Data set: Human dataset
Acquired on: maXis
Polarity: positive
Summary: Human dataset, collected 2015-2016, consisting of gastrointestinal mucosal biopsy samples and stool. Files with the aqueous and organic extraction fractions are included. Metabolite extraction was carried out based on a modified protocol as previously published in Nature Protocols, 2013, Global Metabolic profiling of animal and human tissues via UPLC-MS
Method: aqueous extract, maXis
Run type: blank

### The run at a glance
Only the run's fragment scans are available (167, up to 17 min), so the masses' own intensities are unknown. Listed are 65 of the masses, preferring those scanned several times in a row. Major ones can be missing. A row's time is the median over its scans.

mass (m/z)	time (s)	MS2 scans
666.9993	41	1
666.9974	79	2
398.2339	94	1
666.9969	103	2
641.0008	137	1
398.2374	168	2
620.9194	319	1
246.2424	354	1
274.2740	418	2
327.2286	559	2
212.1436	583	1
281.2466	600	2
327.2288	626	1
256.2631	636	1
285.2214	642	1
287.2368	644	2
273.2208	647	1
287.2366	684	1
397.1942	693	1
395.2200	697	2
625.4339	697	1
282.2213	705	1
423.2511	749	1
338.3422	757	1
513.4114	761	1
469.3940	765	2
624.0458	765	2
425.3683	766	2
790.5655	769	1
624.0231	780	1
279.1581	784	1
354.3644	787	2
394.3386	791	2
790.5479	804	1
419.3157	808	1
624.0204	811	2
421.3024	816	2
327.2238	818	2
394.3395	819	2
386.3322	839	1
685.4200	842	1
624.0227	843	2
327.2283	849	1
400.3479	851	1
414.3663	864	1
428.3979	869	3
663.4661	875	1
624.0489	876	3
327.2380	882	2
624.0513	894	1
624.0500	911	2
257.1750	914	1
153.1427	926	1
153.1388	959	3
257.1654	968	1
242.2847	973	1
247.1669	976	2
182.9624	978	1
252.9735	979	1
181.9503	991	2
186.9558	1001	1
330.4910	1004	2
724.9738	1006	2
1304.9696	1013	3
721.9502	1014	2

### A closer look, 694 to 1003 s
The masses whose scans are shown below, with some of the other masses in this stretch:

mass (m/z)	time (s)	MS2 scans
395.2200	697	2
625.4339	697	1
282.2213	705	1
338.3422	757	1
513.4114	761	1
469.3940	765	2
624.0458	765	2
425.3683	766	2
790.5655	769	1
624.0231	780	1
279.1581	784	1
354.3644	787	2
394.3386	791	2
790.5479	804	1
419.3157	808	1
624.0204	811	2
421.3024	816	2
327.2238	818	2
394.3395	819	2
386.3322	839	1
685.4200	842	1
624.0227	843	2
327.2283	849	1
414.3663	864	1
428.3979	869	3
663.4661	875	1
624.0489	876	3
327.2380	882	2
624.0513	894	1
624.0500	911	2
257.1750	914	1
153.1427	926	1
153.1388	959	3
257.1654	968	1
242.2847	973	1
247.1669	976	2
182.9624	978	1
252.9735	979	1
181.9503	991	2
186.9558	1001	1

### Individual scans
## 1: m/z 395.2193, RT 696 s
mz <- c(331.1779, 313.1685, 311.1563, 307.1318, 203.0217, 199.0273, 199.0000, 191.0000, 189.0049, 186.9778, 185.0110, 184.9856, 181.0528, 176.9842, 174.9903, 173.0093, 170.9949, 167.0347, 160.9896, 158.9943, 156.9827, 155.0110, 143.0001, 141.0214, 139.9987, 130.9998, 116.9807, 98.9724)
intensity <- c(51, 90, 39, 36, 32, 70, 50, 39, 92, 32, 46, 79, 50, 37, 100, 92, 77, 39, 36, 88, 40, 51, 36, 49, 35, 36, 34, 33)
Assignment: Reads as metal adduct ion. A better scan would help confirm this. (p = 0.53)

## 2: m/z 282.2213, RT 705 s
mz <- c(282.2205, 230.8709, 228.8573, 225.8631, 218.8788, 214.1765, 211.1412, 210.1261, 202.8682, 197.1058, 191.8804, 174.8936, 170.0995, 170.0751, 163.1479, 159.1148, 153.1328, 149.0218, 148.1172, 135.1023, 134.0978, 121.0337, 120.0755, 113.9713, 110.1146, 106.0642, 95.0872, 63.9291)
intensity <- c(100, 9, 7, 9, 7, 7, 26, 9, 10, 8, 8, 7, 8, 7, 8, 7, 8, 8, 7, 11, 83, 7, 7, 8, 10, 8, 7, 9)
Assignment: Best ion formula, uncertain: C20H28N+. A better scan would help confirm this.

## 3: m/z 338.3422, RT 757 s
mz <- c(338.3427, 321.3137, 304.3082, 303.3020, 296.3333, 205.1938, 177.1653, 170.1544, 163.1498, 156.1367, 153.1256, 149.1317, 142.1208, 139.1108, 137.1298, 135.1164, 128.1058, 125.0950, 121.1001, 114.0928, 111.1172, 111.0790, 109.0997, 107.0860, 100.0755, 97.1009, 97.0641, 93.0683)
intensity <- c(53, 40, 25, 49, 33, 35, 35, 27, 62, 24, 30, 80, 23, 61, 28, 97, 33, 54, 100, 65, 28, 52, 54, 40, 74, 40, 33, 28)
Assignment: Likely formula C22H43NO ([M+H]+, ion C22H44NO+). (p = 0.95).
Peak assignments: 93.0683: C7H9+; 97.0641: C6H9O+; 97.1009: C7H13+; 100.0755: C5H10NO+; 107.0860: C8H11+; 109.0997: C8H13+; 111.0790: C7H11O+; 111.1172: C8H15+; 121.1001: C9H13+; 125.0950: C8H13O+; 128.1058: C7H14NO+; 135.1164: C10H15+; 139.1108: C9H15O+ (C13H29N lost); 149.1317: C11H17+; 153.1256: C10H17O+ (C12H27N lost); 156.1367: C9H18NO+ (C13H26 lost); 170.1544: C10H20NO+ (C12H24 lost); 303.3020: C22H39+ (H2O + NH3 lost); 321.3137: C22H41O+ (NH3 lost); 338.3427: C22H44NO+ precursor

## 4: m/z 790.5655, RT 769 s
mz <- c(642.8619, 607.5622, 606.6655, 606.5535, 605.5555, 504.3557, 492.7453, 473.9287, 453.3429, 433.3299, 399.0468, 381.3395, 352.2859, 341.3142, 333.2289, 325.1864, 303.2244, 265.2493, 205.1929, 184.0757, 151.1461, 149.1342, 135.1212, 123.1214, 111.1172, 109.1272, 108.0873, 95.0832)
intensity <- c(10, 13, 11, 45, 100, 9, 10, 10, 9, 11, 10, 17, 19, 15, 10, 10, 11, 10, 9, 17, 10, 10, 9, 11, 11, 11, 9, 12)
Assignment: Best ion formula, uncertain: C46H81NO7P+. A better scan would help confirm this. (p = 0.51).
Peak assignments: 111.1172: C8H15+; 184.0757: C12H10NO+; 205.1929: C15H25+; 352.2859: C21H38NO3+; 433.3299: C27H45O4+

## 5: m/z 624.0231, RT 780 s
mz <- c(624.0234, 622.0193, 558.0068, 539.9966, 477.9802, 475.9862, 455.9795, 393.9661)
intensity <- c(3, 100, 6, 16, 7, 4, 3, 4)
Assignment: Reads as inorganic or metal-containing ion. A better scan would help confirm this. (p = 0.72)

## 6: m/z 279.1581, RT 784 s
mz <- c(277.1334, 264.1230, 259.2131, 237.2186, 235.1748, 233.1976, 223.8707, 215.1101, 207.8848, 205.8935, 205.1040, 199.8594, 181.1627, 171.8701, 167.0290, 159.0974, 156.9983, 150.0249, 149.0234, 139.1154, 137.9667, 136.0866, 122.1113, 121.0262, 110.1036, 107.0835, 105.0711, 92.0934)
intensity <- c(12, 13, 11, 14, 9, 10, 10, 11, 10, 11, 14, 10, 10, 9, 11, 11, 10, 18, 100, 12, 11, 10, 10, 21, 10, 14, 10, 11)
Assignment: The ion is C16H23O4+. Much of the strong signal is not assigned to this ion.

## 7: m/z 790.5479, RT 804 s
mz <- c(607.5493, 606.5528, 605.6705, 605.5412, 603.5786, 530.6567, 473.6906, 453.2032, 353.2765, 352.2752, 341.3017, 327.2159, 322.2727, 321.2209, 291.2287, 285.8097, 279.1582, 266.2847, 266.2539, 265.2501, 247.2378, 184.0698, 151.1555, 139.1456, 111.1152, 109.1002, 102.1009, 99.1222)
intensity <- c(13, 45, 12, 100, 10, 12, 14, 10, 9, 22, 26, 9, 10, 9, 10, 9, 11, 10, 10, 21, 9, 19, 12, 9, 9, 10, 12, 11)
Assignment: Fragments with one fitting formula: 111.1152 C8H15+, 102.1009 C4H12N3+. No formula scored well. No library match.

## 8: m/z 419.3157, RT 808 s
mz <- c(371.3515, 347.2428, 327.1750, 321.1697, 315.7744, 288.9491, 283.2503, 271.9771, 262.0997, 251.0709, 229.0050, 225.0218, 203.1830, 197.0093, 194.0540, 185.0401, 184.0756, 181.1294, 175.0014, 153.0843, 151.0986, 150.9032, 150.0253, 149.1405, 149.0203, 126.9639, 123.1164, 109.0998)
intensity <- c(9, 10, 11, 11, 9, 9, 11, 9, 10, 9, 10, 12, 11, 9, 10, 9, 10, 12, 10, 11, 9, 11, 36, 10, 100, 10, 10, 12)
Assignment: Best ion formula, uncertain: C26H43O4+. Much of the strong signal is not assigned to this ion.

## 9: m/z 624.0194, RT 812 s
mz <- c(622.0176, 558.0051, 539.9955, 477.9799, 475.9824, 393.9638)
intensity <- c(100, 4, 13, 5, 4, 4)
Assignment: Reads as inorganic or metal-containing ion. (p = 0.80)

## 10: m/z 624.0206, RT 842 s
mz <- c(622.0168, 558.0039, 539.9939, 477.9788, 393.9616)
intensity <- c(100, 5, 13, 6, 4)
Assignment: Reads as inorganic or metal-containing ion. A better scan would help confirm this. (p = 0.78)

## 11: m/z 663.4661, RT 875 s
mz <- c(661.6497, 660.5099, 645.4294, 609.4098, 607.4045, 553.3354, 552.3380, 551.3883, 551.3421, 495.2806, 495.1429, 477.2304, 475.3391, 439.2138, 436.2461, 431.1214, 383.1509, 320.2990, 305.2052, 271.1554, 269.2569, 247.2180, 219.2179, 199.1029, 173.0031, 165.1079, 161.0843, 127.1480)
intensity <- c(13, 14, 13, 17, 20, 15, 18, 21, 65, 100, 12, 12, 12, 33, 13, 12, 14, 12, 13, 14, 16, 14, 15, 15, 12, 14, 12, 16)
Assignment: Precursor loses C4H8 to 607.4045. Fragments with one fitting formula: 127.1480 C9H19+. No formula scored well. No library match.

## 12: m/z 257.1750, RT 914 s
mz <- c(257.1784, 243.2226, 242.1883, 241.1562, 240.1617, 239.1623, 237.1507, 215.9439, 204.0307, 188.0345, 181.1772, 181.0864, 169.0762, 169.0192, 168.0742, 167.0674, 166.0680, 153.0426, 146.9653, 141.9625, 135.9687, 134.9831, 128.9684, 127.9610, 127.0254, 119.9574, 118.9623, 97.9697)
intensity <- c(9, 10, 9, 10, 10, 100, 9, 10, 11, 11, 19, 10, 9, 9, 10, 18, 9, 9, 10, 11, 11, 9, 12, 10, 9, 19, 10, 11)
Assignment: Ranked ion formulas (unconfirmed): C14H25O4+ 0.32. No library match.

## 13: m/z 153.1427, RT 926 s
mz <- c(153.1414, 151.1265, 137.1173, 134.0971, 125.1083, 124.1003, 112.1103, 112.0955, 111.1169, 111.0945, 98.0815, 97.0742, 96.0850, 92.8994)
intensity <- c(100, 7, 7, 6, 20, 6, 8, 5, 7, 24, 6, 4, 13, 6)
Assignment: No formula scored well. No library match.

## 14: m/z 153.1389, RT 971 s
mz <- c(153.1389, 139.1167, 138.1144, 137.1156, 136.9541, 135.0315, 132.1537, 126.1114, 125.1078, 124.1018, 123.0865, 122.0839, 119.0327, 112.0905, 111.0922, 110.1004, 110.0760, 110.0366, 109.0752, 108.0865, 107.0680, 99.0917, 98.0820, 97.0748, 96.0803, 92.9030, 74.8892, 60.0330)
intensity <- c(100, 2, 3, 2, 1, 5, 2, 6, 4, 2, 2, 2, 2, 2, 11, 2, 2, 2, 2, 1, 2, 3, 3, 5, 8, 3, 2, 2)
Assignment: Best ion formula, uncertain: C9H17N2+.

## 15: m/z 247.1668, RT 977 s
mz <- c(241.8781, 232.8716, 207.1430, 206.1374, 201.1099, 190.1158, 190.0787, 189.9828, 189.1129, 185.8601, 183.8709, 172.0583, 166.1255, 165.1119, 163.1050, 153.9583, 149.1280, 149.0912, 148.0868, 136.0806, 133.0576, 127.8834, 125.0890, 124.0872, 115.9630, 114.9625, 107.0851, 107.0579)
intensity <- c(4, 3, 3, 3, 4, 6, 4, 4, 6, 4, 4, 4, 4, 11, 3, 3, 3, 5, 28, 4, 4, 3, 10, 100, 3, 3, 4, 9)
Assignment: Best ion formula, uncertain: C16H23O2+. A better scan would help confirm this. (p = 0.81)

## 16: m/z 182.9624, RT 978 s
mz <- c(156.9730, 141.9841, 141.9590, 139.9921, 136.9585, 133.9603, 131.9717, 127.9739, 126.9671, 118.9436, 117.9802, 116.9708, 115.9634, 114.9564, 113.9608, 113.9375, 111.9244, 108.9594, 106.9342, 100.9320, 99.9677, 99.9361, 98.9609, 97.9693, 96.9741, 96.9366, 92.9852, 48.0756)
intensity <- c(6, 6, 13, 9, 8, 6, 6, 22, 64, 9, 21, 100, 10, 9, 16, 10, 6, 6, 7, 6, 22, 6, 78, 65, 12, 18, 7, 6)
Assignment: Reads as inorganic or metal-containing ion. (p = 0.80)

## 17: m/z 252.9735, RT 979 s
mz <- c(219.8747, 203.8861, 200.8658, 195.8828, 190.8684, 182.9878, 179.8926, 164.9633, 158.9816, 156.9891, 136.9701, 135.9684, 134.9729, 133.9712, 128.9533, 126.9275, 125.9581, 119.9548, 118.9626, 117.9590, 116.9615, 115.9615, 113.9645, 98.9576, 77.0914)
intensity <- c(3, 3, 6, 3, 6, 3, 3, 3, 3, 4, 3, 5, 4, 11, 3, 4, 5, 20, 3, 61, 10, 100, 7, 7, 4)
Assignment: Reads as inorganic or metal-containing ion. (p = 0.80)

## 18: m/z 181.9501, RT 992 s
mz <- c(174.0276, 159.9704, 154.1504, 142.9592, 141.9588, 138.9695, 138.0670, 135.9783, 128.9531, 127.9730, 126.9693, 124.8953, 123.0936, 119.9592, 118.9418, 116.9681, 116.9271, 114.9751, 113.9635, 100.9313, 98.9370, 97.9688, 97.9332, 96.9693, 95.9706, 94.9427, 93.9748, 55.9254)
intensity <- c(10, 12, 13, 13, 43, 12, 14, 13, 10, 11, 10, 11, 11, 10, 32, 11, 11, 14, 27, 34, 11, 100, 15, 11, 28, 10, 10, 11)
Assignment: Reads as inorganic or metal-containing ion. A better scan would help confirm this. (p = 0.78)

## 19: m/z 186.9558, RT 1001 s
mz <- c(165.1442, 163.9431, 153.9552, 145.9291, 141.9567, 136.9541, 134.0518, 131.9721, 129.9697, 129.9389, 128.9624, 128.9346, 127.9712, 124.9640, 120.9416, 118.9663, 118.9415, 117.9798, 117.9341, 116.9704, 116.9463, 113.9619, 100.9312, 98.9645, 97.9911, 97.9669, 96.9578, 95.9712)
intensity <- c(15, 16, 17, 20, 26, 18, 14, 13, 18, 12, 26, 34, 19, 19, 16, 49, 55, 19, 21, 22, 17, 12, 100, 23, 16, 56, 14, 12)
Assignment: Reads as inorganic or metal-containing ion. A better scan would help confirm this. (p = 0.78)

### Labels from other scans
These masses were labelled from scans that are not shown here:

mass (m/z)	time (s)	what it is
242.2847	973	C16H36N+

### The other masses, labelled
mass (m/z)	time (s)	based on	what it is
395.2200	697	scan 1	probably a metal adduct ion
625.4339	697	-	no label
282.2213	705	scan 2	tentatively C20H28N+
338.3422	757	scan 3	probably C22H43NO [M+H]+
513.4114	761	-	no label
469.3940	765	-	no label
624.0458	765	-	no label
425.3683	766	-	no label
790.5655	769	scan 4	tentatively C46H81NO7P+
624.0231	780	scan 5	probably an inorganic or metal-containing ion
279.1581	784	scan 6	probably C16H23O4+ (the spectrum may be mixed)
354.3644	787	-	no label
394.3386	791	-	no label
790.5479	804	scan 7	no label
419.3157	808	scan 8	tentatively C26H43O4+ (the spectrum may be mixed)
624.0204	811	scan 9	probably an inorganic or metal-containing ion
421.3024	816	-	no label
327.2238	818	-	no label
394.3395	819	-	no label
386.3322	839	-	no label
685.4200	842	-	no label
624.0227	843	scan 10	probably an inorganic or metal-containing ion
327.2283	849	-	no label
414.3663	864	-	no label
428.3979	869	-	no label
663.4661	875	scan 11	no label
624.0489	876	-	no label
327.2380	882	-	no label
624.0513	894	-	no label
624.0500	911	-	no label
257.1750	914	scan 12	no label
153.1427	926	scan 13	no label
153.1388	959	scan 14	tentatively C9H17N2+
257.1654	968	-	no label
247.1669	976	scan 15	tentatively C16H23O2+
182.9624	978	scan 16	probably an inorganic or metal-containing ion
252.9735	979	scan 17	probably an inorganic or metal-containing ion
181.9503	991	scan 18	probably an inorganic or metal-containing ion
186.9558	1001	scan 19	probably an inorganic or metal-containing ion